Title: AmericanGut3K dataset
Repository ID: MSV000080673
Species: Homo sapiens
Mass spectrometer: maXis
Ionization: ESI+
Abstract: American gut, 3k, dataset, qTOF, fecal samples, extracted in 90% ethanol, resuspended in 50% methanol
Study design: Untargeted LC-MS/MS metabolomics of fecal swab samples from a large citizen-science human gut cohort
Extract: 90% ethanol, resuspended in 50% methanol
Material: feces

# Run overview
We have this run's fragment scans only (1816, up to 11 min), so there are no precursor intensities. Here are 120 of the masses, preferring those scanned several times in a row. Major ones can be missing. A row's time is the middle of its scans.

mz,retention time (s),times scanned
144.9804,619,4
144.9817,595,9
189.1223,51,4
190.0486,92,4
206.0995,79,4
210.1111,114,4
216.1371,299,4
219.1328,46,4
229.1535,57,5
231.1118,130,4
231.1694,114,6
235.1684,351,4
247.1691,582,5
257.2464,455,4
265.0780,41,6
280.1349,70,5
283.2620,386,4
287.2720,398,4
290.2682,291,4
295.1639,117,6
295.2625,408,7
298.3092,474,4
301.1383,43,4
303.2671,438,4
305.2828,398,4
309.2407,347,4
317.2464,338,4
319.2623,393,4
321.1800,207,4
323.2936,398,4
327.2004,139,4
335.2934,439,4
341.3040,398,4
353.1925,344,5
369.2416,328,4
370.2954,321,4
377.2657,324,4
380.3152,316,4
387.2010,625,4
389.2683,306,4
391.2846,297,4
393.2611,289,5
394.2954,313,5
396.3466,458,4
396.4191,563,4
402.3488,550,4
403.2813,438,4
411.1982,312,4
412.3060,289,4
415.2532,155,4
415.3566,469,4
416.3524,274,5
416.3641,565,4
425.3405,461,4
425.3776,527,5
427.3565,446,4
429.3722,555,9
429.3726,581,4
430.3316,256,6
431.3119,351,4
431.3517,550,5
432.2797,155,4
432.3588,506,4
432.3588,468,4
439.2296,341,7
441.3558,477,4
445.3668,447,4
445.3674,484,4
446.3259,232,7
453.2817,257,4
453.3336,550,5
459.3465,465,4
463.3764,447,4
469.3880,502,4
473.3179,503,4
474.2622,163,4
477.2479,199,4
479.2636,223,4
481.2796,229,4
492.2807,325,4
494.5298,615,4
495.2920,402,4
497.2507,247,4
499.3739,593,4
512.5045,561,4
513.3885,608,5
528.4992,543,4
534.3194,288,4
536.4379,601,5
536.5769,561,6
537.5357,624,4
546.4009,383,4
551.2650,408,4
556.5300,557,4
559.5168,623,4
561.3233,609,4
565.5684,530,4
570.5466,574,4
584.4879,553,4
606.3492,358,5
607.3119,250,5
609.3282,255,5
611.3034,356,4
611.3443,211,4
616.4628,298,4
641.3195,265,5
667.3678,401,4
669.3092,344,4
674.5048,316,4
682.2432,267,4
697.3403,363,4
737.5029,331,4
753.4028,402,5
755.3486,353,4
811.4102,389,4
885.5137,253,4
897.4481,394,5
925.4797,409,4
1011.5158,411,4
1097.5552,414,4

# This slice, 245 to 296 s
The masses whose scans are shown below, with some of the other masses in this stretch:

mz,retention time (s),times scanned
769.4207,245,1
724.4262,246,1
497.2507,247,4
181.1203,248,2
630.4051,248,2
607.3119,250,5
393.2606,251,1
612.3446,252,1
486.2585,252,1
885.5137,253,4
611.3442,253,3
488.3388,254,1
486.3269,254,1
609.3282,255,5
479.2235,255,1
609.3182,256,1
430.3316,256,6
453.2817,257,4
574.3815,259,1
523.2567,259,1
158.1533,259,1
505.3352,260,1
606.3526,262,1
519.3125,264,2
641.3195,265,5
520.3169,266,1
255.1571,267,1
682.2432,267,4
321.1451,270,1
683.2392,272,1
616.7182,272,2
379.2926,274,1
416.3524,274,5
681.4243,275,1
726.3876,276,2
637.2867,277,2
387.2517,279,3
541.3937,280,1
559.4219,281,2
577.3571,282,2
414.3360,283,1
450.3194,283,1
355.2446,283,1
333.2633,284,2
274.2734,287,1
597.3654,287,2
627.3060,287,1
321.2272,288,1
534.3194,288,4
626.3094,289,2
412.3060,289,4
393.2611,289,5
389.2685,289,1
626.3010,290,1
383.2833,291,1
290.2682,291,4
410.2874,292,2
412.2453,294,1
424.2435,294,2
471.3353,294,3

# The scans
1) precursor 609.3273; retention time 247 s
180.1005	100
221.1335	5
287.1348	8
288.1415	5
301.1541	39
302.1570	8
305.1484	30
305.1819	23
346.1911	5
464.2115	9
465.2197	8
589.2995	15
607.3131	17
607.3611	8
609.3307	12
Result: Likely formula C33H44N4O7 ([M+H]+, ion C33H45N4O7+). (p = 0.78). Likely class: Tetrapyrroles and derivatives. This scan alone may not settle the call.
Assigned peaks:
  287.1348 C11H19N4O5+
  301.1541 C17H21N2O3+
  305.1484 C16H21N2O4+
  305.1819 C12H25N4O5+
  346.1911 C22H24N3O+
  609.3307 precursor
Ranked candidates for C33H44N4O7 [M+H]+:
  CCC1=C(C)C(Cc2[nH]c(Cc3[nH]c(CC4NC(=O)C(C)=C4CCO)c(C)c3CCC(=O)O)c(CCC(=O)O)c2C)NC1=O (22%)
  CC=C1C(=O)NC(Cc2[nH]c(Cc3[nH]c(=CC4NC(=O)C(C)C4CC)c(=CO)c3CCC(=O)O)c(CCC(=O)O)c2C)C1C (3%)
  CCC1C(=O)NC(Cc2[nH]c(Cc3[nH]c(C=C4NC(=O)C(C)C4CC)c(C)c3CCC(=O)O)c(CCC(=O)O)c2C)C1=CO (3%)
  none of these (72%)

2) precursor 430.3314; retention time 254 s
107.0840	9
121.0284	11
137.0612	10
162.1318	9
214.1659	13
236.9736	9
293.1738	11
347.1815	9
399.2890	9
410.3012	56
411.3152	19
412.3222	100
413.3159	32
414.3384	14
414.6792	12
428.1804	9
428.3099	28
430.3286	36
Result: Ion formula probably C27H44NO3+.

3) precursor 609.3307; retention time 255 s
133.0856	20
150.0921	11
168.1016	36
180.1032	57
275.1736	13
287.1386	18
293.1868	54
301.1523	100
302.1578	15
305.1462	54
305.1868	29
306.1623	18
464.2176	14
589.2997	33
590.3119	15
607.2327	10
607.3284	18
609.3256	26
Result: Likely formula C33H44N4O7 ([M+H]+, ion C33H45N4O7+). This scan alone may not settle the call. (p = 0.90).
Assigned peaks:
  168.1016 C9H14NO2+
  275.1736 C16H23N2O2+
  287.1386 C16H19N2O3+
  293.1868 C16H25N2O3+
  301.1523 C17H21N2O3+
  305.1868 C17H25N2O3+
  306.1623 C21H22O2+•
  464.2176 C26H30N3O5+
  590.3119 C33H42N4O6+•
  609.3256 precursor

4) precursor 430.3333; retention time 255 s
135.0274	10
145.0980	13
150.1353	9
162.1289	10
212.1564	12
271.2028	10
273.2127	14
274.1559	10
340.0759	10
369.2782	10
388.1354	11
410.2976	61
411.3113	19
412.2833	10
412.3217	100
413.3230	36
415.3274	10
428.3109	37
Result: Ion formula probably C27H44NO3+. Much of the strong signal is not assigned to this ion.

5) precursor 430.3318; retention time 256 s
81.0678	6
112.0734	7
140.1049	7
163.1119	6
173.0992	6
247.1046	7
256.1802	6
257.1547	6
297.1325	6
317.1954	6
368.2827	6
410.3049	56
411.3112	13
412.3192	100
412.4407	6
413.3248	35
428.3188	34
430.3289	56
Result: Composition C27H44NO3+; not identified further.

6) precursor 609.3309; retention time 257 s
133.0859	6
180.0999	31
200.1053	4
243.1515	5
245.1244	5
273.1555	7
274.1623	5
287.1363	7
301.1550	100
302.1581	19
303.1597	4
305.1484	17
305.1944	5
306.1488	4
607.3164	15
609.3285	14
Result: Likely formula C33H44N4O7 ([M+H]+, ion C33H45N4O7+). This scan alone may not settle the call. (p = 0.80).
Assigned peaks:
  245.1244 C9H17N4O4+
  273.1555 C11H21N4O4+
  301.1550 C17H21N2O3+
  305.1484 C16H21N2O4+
  305.1944 C15H29O6+
  609.3285 precursor

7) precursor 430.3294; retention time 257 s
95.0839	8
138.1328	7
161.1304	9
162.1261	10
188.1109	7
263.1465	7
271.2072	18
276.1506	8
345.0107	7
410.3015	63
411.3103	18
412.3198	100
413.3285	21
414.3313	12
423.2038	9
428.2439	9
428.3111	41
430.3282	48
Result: Composition C27H44NO3+; not identified further. This scan alone may not settle the call. (p = 0.94).
Assigned peaks:
  411.3103 C27H41NO2+•
  412.3198 C27H42NO2+ (loss of H2O)
  413.3285 C27H43NO2+•
  430.3282 precursor

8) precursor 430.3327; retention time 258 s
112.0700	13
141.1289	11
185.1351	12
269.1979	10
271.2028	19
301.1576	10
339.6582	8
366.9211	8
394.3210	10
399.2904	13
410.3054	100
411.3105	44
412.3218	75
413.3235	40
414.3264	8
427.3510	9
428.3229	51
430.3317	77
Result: Ion formula probably C27H44NO3+.

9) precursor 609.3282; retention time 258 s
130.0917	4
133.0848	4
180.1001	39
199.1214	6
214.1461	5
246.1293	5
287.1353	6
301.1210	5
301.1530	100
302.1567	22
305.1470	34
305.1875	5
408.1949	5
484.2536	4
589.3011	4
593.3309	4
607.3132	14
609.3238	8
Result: Likely formula C33H44N4O7 ([M+H]+, ion C33H45N4O7+). (p = 0.86). Likely class: Tetrapyrroles and derivatives. This scan alone may not settle the call.
Assigned peaks:
  180.1001 C8H12N4O+•
  199.1214 C13H15N2+
  287.1353 C11H19N4O5+
  301.1210 C21H17O2+
  301.1530 C17H21N2O3+
  609.3238 precursor

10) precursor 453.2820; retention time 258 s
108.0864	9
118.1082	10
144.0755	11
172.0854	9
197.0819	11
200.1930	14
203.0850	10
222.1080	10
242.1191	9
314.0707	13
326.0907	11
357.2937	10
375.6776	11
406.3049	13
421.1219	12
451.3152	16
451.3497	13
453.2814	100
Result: Ion formula probably C23H42NaO7+. Another ion of the same compound would help confirm this.

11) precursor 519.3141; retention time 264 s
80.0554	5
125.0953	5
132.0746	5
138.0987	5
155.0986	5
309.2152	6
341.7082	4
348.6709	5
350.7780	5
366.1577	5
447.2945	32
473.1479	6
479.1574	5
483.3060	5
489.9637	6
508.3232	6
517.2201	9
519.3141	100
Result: Formula: undetermined. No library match.

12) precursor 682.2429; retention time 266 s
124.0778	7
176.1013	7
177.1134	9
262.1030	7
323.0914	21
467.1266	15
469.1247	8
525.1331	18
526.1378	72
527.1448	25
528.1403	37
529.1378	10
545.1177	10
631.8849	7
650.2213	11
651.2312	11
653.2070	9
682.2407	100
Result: Formula: undetermined. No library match.

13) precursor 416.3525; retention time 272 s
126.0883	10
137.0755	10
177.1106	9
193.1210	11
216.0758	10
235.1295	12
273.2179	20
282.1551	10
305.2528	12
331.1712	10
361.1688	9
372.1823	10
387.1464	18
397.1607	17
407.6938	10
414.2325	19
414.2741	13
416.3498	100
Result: Ion formula probably C27H46NO2+. Much of the strong signal is not assigned to this ion.

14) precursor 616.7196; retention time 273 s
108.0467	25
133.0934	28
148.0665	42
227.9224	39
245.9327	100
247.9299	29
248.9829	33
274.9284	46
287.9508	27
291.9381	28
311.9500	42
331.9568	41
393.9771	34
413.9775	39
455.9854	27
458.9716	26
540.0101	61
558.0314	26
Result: Likely inorganic or metal-containing ion. This scan alone may not settle the call. (p = 0.78)

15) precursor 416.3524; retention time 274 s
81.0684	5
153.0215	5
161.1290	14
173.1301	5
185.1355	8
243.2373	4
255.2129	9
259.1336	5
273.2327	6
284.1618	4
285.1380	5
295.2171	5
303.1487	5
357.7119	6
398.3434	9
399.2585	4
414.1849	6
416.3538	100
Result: Ion formula probably C27H46NO2+.

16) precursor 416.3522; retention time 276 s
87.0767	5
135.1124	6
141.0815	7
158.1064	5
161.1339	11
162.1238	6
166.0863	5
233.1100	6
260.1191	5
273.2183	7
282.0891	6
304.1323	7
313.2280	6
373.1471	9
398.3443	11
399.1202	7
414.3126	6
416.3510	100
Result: Composition C27H46NO2+; not identified further.

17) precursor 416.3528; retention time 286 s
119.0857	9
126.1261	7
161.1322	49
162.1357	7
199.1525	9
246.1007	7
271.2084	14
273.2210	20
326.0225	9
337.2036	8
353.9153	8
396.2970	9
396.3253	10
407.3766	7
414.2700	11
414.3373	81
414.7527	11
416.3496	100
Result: Composition C27H46NO2+; not identified further.

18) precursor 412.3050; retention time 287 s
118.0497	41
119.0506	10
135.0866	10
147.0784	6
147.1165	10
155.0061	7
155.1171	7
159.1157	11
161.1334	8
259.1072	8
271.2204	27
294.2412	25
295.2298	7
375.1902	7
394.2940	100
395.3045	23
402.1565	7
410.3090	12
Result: Ion formula probably C23H42NO5+. (p = 0.82).
Assigned peaks:
  118.0497 C4H8NO3+
  147.1165 C11H15+
  159.1157 C12H15+
  294.2412 C18H32NO2+
  394.2940 C23H40NO4+ (loss of H2O)
  395.3045 C23H41NO4+•

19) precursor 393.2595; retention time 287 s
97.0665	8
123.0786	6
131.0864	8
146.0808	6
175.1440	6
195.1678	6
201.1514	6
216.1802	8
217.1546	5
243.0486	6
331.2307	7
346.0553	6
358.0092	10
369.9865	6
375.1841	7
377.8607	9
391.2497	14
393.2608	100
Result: Low-mass fragments fit 146.0808 C6H12NO3+. Formula: undetermined. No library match.

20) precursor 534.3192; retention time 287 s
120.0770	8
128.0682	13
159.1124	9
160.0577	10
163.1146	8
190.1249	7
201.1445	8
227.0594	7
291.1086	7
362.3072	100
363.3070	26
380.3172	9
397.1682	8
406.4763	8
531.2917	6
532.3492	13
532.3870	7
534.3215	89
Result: Formula: undetermined. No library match.

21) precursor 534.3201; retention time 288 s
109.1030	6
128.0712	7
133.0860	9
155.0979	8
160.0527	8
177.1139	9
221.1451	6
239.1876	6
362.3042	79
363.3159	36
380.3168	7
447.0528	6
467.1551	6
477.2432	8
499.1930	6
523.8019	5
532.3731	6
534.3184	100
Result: Ion formula probably C33H44NO5+. Another ion of the same compound would help confirm this.

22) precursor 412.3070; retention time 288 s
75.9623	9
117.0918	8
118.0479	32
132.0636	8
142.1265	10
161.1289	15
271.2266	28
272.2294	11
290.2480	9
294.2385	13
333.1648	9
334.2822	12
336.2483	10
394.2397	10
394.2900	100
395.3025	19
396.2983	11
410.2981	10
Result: Ion formula probably C23H42NO5+. This scan alone may not settle the call. Much of the strong signal is not assigned to this ion.

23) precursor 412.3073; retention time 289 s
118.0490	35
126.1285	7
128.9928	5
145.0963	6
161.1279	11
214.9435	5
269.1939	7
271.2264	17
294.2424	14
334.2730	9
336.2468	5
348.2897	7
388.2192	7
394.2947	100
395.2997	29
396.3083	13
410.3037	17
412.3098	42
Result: Ion formula probably C23H42NO5+. (p = 0.60).
Assigned peaks:
  118.0490 C4H8NO3+
  126.1285 C8H16N+
  271.2264 C16H31O3+
  294.2424 C18H32NO2+
  334.2730 C21H36NO2+ (loss of C2H6O3)
  348.2897 C22H38NO2+ (loss of CH2O2 + H2O)
  394.2947 C23H40NO4+ (loss of H2O)
  412.3098 precursor

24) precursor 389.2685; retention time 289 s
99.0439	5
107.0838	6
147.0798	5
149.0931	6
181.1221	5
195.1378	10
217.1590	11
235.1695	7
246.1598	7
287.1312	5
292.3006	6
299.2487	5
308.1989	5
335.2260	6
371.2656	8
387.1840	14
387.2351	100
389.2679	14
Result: Ion formula probably C24H37O4+. Much of the strong signal is not assigned to this ion.

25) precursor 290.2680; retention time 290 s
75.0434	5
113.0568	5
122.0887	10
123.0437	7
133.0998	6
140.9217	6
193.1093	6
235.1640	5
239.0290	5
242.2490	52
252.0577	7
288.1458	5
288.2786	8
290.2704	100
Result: Ion formula probably C16H36NO3+. This scan alone may not settle the call.

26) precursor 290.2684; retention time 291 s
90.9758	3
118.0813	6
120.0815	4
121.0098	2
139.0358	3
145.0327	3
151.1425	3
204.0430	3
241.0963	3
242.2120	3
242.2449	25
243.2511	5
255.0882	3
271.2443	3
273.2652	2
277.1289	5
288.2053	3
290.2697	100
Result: Composition C16H36NO3+; not identified further. This scan alone may not settle the call.

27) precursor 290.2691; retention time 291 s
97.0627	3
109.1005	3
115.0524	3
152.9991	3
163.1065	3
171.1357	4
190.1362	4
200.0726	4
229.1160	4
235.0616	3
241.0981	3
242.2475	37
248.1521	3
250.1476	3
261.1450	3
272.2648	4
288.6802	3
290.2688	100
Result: Ion formula probably C16H36NO3+. (p = 0.87).
Assigned peaks:
  109.1005 C8H13+
  242.2475 C15H32NO+ (loss of CH4O2)
  290.2688 precursor

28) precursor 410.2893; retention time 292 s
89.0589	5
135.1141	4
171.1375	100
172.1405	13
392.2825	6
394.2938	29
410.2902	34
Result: Ion formula probably C23H40NO5+. (p = 0.63).
Assigned peaks:
  171.1375 C10H19O2+
  410.2902 precursor

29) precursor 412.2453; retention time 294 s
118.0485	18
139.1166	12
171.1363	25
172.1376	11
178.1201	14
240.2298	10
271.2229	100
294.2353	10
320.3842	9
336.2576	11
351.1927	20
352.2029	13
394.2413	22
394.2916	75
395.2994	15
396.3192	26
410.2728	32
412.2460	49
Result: Composition C18H39NO7P+; not identified further. This scan alone may not settle the call.

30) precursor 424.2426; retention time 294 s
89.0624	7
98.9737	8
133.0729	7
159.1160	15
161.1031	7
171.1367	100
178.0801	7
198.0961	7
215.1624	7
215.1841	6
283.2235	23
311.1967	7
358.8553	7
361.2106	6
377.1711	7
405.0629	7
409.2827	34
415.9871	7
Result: Neutral losses: C2H8NO4P to 283.2235. Low-mass fragments fit 159.1160 C12H15+. Formula: undetermined. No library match.

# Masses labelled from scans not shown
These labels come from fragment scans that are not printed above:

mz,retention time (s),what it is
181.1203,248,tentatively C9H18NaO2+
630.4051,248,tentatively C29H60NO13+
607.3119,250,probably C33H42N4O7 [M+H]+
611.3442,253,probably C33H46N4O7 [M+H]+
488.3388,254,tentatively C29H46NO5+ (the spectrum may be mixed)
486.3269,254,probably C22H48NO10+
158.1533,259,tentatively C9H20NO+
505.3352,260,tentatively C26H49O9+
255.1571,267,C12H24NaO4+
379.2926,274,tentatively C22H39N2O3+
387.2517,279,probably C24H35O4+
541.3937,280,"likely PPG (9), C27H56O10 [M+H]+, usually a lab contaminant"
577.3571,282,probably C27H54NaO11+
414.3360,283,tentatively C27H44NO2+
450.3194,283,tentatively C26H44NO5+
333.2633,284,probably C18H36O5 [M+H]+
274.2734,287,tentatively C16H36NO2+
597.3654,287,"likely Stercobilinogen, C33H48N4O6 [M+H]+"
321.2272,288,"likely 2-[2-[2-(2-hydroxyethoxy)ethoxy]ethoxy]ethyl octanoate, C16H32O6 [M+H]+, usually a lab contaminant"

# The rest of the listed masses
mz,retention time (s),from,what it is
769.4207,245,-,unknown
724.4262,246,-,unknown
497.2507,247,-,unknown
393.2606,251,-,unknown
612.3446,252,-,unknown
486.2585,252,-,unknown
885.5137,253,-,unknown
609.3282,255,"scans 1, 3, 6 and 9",probably C33H44N4O7 [M+H]+
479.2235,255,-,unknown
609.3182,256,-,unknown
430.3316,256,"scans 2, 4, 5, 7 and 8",tentatively C27H44NO3+
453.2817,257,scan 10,tentatively C23H42NaO7+
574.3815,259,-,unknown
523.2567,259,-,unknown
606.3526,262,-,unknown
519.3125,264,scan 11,unknown
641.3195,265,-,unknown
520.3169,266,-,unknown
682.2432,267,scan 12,unknown
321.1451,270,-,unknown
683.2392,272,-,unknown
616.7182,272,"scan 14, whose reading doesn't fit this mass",unknown
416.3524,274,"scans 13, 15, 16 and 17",tentatively C27H46NO2+ (the spectrum may be mixed)
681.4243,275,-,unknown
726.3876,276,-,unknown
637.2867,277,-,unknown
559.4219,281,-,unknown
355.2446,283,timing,probably [M+Na]+ of the molecule that gives 333.2633 (C18H36O5)
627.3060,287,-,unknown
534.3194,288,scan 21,tentatively C33H44NO5+
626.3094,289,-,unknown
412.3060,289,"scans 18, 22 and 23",tentatively C23H42NO5+
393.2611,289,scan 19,unknown
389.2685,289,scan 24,tentatively C24H37O4+ (the spectrum may be mixed)
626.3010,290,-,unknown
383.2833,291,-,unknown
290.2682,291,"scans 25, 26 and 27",tentatively C16H36NO3+
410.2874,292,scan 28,tentatively C23H40NO5+
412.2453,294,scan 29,probably C18H39NO7P+
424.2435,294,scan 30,unknown
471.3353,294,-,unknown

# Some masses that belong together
- At 284 s, 2 masses probably come from one molecule, C18H36O5: 333.2633 [M+H]+ and 355.2446 [M+Na]+.